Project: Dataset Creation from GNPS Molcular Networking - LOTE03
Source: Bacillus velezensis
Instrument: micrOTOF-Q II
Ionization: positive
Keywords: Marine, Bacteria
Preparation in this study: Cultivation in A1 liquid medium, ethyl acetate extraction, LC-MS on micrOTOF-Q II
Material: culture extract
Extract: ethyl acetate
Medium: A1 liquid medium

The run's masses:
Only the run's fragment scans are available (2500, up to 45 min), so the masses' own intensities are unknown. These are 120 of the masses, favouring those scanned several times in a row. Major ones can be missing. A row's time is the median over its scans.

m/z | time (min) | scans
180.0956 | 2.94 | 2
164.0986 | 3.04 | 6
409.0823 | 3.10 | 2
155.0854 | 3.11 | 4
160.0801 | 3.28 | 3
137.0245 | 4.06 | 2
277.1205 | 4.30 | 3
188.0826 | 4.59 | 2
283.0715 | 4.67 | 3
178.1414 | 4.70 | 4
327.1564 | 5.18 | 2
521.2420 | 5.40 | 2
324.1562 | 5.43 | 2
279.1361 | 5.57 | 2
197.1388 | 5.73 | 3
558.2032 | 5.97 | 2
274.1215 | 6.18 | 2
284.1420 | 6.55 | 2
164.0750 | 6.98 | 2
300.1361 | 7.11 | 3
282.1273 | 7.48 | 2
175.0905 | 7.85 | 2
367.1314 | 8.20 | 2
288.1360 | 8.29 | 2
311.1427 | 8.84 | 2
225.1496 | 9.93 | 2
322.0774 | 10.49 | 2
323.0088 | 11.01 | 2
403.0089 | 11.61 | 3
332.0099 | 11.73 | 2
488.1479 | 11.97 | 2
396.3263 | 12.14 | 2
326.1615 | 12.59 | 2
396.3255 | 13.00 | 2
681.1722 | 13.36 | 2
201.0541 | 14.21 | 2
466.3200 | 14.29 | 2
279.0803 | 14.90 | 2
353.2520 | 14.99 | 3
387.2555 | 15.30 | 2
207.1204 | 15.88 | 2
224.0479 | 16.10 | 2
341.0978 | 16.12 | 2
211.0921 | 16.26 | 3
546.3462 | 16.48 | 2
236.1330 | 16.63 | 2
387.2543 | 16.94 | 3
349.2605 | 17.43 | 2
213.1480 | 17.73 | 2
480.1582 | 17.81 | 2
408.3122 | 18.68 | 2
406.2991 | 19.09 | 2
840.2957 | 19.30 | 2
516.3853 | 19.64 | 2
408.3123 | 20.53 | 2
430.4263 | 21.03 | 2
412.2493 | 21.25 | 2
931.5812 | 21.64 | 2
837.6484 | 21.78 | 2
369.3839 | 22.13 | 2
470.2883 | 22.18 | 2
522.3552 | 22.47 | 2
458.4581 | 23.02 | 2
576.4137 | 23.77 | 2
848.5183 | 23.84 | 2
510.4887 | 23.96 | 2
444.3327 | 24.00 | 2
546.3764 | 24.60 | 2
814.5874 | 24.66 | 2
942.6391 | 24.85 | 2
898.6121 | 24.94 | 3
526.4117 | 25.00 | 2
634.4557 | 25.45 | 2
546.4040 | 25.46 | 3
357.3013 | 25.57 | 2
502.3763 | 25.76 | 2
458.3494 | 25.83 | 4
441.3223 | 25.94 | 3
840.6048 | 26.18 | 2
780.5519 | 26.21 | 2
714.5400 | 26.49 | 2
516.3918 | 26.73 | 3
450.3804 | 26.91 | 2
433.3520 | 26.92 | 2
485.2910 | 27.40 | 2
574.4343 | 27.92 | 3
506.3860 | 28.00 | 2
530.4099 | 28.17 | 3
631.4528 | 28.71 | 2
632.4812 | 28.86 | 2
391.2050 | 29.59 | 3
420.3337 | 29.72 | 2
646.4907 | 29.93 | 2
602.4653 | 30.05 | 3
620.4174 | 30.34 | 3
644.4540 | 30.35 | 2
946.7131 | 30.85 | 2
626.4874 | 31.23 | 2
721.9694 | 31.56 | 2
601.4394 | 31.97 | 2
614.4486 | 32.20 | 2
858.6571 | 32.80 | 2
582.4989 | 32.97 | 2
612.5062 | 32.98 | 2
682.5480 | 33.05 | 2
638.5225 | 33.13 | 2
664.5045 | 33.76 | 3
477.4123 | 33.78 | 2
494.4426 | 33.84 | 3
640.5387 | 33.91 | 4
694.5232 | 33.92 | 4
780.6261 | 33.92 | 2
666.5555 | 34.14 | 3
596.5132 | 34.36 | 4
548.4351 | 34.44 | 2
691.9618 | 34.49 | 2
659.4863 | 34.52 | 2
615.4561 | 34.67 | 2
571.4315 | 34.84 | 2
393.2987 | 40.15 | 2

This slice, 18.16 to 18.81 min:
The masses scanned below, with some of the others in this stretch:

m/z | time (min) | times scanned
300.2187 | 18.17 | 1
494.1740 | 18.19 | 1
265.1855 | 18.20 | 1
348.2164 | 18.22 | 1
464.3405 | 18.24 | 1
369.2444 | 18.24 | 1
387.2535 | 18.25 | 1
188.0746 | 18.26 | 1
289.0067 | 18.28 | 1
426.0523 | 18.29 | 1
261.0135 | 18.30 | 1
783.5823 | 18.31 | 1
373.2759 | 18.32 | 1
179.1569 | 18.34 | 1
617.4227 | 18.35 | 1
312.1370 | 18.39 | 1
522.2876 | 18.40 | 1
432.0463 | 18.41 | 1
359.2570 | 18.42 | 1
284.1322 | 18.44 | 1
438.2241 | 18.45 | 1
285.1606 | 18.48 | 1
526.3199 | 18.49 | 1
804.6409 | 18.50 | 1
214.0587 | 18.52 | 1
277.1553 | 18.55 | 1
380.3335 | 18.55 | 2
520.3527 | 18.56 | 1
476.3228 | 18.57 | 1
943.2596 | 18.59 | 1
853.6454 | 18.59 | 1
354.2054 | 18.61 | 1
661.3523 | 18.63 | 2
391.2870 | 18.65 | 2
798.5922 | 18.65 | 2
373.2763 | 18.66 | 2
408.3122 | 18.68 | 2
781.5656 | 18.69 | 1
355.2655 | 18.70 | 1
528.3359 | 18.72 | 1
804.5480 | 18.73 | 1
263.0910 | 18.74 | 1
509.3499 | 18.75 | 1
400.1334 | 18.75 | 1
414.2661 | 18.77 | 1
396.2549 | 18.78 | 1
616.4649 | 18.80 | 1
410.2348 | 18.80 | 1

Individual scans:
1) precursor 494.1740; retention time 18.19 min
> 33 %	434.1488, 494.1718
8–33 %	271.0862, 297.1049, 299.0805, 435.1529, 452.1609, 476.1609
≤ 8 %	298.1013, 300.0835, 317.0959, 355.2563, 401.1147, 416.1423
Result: Mass differences fit H2O to 476.1609, C2H2O to 452.1609, C2H4O2 to 434.1488. Tentative formulas, best first: C29H24N3O5+ 0.36.

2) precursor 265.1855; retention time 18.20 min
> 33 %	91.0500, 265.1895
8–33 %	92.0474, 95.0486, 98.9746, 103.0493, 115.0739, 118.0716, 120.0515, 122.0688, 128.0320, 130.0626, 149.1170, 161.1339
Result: Small ions: 103.0493 C3H7N2O2+.

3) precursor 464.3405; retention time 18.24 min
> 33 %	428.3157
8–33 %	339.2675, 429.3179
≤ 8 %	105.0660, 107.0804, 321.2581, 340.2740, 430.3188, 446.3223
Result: Likely CC(CCC(=O)NCCC(=O)O)C1CCC2C3CCC4CC(O)CCC4(C)C3CC(O)C12C or a close isomer (C27H45NO5, [M+H]+). Class: Steroids and steroid derivatives.
Fragment ions: 428.3157 = C27H42NO3+; 339.2675 = C24H35O+; 321.2581 = C24H33+

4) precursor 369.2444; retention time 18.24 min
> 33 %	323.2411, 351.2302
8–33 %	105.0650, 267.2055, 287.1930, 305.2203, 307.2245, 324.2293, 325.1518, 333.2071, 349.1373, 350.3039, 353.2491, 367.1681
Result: Tentative composition C24H33O3+.

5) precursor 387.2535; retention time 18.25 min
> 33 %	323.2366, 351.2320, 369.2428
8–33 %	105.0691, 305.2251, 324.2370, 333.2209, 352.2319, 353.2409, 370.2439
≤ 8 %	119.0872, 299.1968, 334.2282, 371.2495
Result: Ion C24H35O4+, likely [M+H]+ of C24H34O4; structure open. Class: Steroids and steroid derivatives.
Fragment ions: 369.2428 = C24H33O3+; 351.2320 = C24H31O2+; 333.2209 = C24H29O+; 323.2366 = C23H31O+; 305.2251 = C23H29+; 105.0691 = C8H9+
Candidates for C24H34O4 [M+H]+, with the chance of each: 3,12-Dioxochol-4-en-24-oic Acid, CC(CCC(=O)O)C1CCC2C3CCC4=CC(=O)CCC4(C)C3CC(=O)C12C (40%); CC12CCC(=O)C=C1CCC1C2CCC2(C)C1C1CCC1C2(O)CCC(=O)O (3%); none of these (57%)

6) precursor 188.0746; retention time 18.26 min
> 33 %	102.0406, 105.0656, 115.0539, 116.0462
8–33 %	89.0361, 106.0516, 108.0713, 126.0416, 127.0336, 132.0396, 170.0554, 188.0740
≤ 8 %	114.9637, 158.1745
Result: No confident match or formula.

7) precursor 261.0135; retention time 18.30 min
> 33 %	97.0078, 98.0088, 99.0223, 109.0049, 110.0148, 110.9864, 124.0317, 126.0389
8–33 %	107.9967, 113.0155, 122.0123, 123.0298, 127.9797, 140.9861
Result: No confident match or formula.

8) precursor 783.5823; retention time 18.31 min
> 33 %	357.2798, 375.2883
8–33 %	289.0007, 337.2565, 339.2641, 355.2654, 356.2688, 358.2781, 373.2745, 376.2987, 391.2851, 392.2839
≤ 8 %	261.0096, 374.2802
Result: Tentative composition C48H79O8+.
Fragment ions: 391.2851 = C24H39O4+; 376.2987 = C24H40O3+•; 375.2883 = C24H39O3+; 373.2745 = C24H37O3+; 357.2798 = C24H37O2+; 356.2688 = C24H36O2+•; 355.2654 = C24H35O2+; 337.2565 = C17H37O6+
Candidates for C48H78O8 [M+H]+, with the chance of each: CC(CCC(=O)OC1CCC2(C)C(C1)CC(O)C1C2CC(O)C2(C)C(C(C)CCC(=O)O)CCC12)C1CCC2C3CCC4CC(O)CCC4(C)C3CC(O)C12C (27%); CC(CCC(=O)O)C1CCC2C3C(O)CC4CC(OC(=O)CCC(C)C5CCC6C7C(O)CC8CC(O)CCC8(C)C7CC(O)C56C)CCC4(C)C3CCC12C (14%); CC(CCC(=O)OC1CCC2(C)C(C1)CC(O)C1C2CC(O)C2(C)C(C(C)CCC(=O)O)CCC12)C1CCC2C3C(O)CC4CC(O)CCC4(C)C3CCC12C (4%); none of these (55%)

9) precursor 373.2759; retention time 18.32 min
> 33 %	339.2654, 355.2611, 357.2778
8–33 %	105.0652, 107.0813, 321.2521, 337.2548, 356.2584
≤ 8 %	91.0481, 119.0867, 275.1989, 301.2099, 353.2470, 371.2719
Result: Ion C24H37O3+, likely [M+H]+ of C24H36O3; structure open.

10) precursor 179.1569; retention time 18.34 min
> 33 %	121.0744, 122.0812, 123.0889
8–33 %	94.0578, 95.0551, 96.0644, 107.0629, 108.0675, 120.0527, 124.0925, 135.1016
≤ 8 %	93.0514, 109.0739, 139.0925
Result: No confident match or formula.

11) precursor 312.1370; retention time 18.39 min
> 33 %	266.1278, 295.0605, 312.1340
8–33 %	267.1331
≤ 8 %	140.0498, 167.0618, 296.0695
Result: Tentative composition C17H18N3O3+. The call may need more than this one scan.
Fragment ions: 312.1340 = precursor; 266.1278 = C16H16N3O+; 167.0618 = C11H7N2+; 140.0498 = C10H6N+

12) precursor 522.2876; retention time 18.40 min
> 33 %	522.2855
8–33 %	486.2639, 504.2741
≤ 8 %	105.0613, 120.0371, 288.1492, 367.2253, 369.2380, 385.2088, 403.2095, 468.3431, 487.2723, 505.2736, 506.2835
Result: Tentative composition C26H45NNaO6S+.
Fragment ions: 522.2855 = precursor; 504.2741 = C26H43NNaO5S+; 369.2380 = C22H34NaO3+

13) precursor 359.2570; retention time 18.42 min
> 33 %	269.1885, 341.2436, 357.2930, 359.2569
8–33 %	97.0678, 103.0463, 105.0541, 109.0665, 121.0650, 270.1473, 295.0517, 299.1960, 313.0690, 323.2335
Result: Mass differences fit H2O to 341.2436, 2 H2O to 323.2335. Small ions: 105.0541 C4H9O3+.

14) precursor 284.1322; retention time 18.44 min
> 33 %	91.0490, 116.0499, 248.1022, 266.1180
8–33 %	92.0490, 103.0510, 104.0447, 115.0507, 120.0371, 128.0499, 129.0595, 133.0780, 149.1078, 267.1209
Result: Unassigned.

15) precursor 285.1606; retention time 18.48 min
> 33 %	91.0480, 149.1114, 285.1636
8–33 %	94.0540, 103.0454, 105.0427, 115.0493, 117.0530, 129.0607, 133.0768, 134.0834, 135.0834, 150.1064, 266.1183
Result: Small ions: 115.0493 C4H7N2O2+.

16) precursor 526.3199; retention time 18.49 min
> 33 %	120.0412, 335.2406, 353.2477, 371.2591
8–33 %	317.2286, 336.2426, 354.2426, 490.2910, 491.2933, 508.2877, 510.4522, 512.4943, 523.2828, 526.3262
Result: Tentative composition C31H44NO6+. Class: Steroids and steroid derivatives.
Fragment ions: 371.2591 = C24H35O3+; 354.2426 = C23H32NO2+; 353.2477 = C24H33O2+; 317.2286 = C24H29+

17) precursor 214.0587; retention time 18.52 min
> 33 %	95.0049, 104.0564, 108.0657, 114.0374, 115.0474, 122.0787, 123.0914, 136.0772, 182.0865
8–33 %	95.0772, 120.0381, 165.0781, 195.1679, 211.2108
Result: Small ions: 108.0657 C3H10NO3+.

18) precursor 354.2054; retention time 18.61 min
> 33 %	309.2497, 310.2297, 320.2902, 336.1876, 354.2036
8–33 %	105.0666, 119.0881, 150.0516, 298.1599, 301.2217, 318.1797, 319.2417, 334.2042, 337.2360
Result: No annotation.

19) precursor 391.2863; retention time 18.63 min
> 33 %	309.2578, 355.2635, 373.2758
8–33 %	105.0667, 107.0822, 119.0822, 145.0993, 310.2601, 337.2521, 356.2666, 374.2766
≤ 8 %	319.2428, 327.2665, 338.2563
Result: The ion is C24H39O4+. This ion alone may not settle the call.
Fragment ions: 373.2758 = C24H37O3+; 355.2635 = C24H35O2+; 337.2521 = C24H33O+; 327.2665 = C23H35O+; 319.2428 = C24H31+; 309.2578 = C23H33+

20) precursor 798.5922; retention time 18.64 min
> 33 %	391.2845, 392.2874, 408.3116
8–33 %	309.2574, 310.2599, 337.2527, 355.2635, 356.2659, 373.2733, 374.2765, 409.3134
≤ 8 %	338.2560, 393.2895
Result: [2M+NH4]+ of C24H38O4; a weak lead is 7alpha-hydroxy-3-oxo-5beta-cholan-24-oate, CC(CCC(=O)O)C1CCC2C3C(O)CC4CC(=O)CCC4(C)C3CCC12C or something close to it. This ion alone may not settle the call.
Fragment ions: 408.3116 = C24H42NO4+; 391.2845 = C24H39O4+; 373.2733 = C24H37O3+; 355.2635 = C24H35O2+; 337.2527 = C24H33O+; 309.2574 = C23H33+

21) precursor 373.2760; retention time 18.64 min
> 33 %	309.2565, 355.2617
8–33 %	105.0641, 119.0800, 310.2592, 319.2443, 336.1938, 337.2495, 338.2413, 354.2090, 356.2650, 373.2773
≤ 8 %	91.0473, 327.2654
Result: The ion is C24H37O3+.
Fragment ions: 373.2773 = precursor; 355.2617 = C24H35O2+; 319.2443 = C24H31+; 309.2565 = C23H33+

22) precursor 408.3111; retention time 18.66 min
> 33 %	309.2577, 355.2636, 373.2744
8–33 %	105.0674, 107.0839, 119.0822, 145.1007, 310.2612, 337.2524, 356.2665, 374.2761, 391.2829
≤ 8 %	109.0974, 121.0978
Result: Comes out with scan 20, and the two masses fit one molecule, C24H38O4, as [2M+NH4]+ there and [M+NH4]+ here. From this scan alone: Tentatively 12-Ketolithocholic acid, CC(CCC(=O)O)C1CCC2C3CCC4CC(O)CCC4(C)C3CC(=O)C12C (C24H38O4, [M+NH4]+).
Fragment ions: 391.2829 = C24H39O4+; 373.2744 = C24H37O3+; 355.2636 = C24H35O2+; 337.2524 = C24H33O+; 309.2577 = C23H33+; 145.1007 = C11H13+
Candidates for C24H38O4 [M+NH4]+, with the chance of each: 12-Ketolithocholic acid, CC(CCC(=O)O)C1CCC2C3CCC4CC(O)CCC4(C)C3CC(=O)C12C (56%); 7beta-Hydroxy-12-oxo-5beta-cholan-24-oic Acid, CC(CCC(=O)O)C1CCC2C3C(O)CC4CCCCC4(C)C3CC(=O)C12C (7%); 3a,7k-chenodeoxy-cholic-acid, CC(CCC(=O)O)C1CCC2C3C(=O)CC4CC(O)CCC4(C)C3CCC12C (6%); none of these (31%)

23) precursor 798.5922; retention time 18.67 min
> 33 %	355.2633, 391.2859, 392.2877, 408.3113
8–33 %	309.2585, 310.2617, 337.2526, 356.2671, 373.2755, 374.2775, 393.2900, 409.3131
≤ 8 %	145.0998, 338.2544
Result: [2M+NH4]+ of C24H38O4; a weak lead is 12-Ketolithocholic acid, CC(CCC(=O)O)C1CCC2C3CCC4CC(O)CCC4(C)C3CC(=O)C12C or something close to it. This ion alone may not settle the call.
Fragment ions: 408.3113 = C24H42NO4+; 391.2859 = C24H39O4+; 373.2755 = C24H37O3+; 355.2633 = C24H35O2+; 337.2526 = C24H33O+; 309.2585 = C23H33+

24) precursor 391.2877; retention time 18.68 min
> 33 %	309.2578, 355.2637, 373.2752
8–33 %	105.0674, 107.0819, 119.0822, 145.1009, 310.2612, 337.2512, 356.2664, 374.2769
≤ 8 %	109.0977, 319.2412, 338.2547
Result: Elutes with scan 20, and the two masses fit one molecule, C24H38O4, as [2M+NH4]+ there and [M+H]+ here. So this ion is probably C24H39O4+.
Fragment ions: 373.2752 = C24H37O3+; 355.2637 = C24H35O2+; 337.2512 = C24H33O+; 319.2412 = C24H31+; 309.2578 = C23H33+; 145.1009 = C11H13+

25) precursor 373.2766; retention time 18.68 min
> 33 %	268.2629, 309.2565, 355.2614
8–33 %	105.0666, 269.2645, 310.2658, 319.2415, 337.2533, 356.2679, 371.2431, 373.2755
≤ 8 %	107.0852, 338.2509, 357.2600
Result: Ion C24H37O3+, likely [M+H]+ of C24H36O3; structure open.
Fragment ions: 373.2755 = precursor; 355.2614 = C24H35O2+; 337.2533 = C24H33O+; 319.2415 = C24H31+; 310.2658 = C23H34+•; 309.2565 = C23H33+; 107.0852 = C8H11+
Candidates for C24H38O4 [M+H-H2O]+, with the chance of each: 3a,7k-chenodeoxy-cholic-acid, CC(CCC(=O)O)C1CCC2C3C(=O)CC4CC(O)CCC4(C)C3CCC12C (7%); 12-Ketolithocholic acid, CC(CCC(=O)O)C1CCC2C3CCC4CC(O)CCC4(C)C3CC(=O)C12C (3%); none of these (90%)

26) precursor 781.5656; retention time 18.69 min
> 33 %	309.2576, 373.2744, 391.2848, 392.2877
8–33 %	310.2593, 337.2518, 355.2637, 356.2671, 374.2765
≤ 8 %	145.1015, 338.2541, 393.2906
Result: Elutes with scan 20, and the two masses fit one molecule, C24H38O4, as [2M+NH4]+ there and [2M+H]+ here. So this ion is probably C48H77O8+.
Fragment ions: 391.2848 = C24H39O4+; 373.2744 = C24H37O3+; 355.2637 = C24H35O2+; 337.2518 = C24H33O+; 309.2576 = C23H33+; 145.1015 = C11H13+

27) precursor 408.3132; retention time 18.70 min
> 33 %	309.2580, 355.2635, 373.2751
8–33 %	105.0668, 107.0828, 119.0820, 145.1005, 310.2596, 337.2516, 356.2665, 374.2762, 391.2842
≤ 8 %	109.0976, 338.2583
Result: Appears at about the same time as scan 20, and the two masses fit one molecule, C24H38O4, as [2M+NH4]+ there and [M+NH4]+ here. Going by this scan only: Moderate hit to 12-Ketolithocholic acid, CC(CCC(=O)O)C1CCC2C3CCC4CC(O)CCC4(C)C3CC(=O)C12C; C24H38O4 as [M+NH4]+. The formula is firmer than the structure.
Fragment ions: 391.2842 = C24H39O4+; 373.2751 = C24H37O3+; 355.2635 = C24H35O2+; 337.2516 = C24H33O+; 309.2580 = C23H33+

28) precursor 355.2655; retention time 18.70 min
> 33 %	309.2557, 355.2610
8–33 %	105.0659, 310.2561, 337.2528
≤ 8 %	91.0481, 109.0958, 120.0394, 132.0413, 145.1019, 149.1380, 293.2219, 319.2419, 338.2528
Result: Ion C24H35O2+, likely [M+H]+ of C24H34O2; structure open.
Fragment ions: 355.2610 = precursor; 337.2528 = C24H33O+; 319.2419 = C24H31+; 309.2557 = C23H33+; 145.1019 = C11H13+

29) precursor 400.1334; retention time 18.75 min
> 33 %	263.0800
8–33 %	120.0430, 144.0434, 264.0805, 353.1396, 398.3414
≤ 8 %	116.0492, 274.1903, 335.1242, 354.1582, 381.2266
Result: Small ions: 116.0492 C8H6N+. Tentative formulas, best first: C20H22N3O4S+ 0.31.

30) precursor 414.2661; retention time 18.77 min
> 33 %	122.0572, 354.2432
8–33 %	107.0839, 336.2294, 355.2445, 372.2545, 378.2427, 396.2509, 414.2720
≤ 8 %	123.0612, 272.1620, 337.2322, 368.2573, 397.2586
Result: Ion C25H36NO4+, likely [M+H]+ of C25H35NO4; structure open.
Fragment ions: 396.2509 = C25H34NO3+; 378.2427 = C25H32NO2+; 372.2545 = C23H34NO3+; 368.2573 = C24H34NO2+; 354.2432 = C23H32NO2+; 336.2294 = C20H32O4+•
Candidates for C25H35NO4 [M+H]+, with the chance of each: C=C1C2CC3(C1O)C1CC4C5(C)CCC6COC5N(CC)C1C64C3CC2OC(C)=O (7%); spongidine B, CC(=O)OCC1(C)CCCC2(C)C1CCC1(C)c3cc[n+](CC(=O)[O-])cc3CCC12 (4%); none of these (89%)

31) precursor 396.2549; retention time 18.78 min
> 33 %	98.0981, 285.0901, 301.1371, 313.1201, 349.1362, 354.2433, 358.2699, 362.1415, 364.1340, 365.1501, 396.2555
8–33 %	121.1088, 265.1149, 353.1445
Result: Tentative composition C25H34NO3+. This ion alone may not settle the call. Some main peaks are unassigned, so the spectrum may be mixed.

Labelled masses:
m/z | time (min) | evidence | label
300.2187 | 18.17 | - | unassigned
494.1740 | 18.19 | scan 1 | unassigned
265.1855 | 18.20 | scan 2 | unassigned
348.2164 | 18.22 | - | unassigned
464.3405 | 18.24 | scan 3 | likely CC(CCC(=O)NCCC(=O)O)C1CCC2C3CCC4CC(O)CCC4(C)C3CC(O)C12C or an isomer, C27H45NO5 [M+H]+
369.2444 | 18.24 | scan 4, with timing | probably [M+H-H2O]+ of the molecule that gives 387.2535 (C24H34O4)
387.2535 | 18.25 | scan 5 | probably C24H34O4 [M+H]+
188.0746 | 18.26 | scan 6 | unassigned
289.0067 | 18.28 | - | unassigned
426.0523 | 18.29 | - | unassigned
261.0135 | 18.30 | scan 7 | unassigned
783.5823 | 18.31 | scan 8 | tentatively C48H79O8+
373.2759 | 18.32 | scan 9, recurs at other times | probably C24H36O3 [M+H]+ (perhaps background, or a peak's tail)
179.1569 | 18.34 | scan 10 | unassigned
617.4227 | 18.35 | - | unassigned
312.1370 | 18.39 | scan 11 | tentatively C17H18N3O3+
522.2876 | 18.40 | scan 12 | tentatively C26H45NNaO6S+
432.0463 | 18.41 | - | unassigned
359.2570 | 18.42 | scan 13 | unassigned
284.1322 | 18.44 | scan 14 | unassigned
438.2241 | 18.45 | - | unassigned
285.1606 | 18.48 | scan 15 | unassigned
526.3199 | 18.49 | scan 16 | tentatively C31H44NO6+
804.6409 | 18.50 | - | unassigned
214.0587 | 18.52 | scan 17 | unassigned
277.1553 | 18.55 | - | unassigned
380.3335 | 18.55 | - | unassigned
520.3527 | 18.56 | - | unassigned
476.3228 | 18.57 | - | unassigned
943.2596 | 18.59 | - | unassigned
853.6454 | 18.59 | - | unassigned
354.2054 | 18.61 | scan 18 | unassigned
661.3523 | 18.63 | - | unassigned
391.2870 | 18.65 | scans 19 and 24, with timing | probably [M+H]+ of the molecule that gives 408.3122 (tentatively 12-Ketolithocholic acid)
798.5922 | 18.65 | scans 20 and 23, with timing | tentatively 7alpha-hydroxy-3-oxo-5beta-cholan-24-oate or an isomer, C24H38O4 [2M+NH4]+, though it may just be [2M+NH4]+ of the molecule that gives 408.3122 (tentatively 12-Ketolithocholic acid)
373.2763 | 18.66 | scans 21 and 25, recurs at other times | probably C24H36O3 [M+H]+ (perhaps background, or a peak's tail)
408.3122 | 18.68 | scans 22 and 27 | tentatively 12-Ketolithocholic acid, C24H38O4 [M+NH4]+
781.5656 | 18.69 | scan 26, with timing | probably [2M+H]+ of the molecule that gives 408.3122 (tentatively 12-Ketolithocholic acid)
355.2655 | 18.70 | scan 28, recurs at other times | probably C24H34O2 [M+H]+ (perhaps background, or a peak's tail)
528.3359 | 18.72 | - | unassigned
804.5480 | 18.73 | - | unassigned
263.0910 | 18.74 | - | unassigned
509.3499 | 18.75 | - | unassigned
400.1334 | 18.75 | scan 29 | unassigned
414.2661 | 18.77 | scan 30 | probably C25H35NO4 [M+H]+
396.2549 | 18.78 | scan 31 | tentatively C25H34NO3+ (the spectrum may be mixed)
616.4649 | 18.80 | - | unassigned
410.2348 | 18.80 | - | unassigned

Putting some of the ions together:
- At 18.25 min, 2 masses probably come from one molecule, C24H34O4: 387.2535 [M+H]+ and 369.2444 [M+H-H2O]+.
- At 18.68 min, 3 masses probably come from one molecule, tentatively 12-Ketolithocholic acid (C24H38O4): 408.3122 [M+NH4]+, 391.2870 [M+H]+ and 781.5656 [2M+H]+.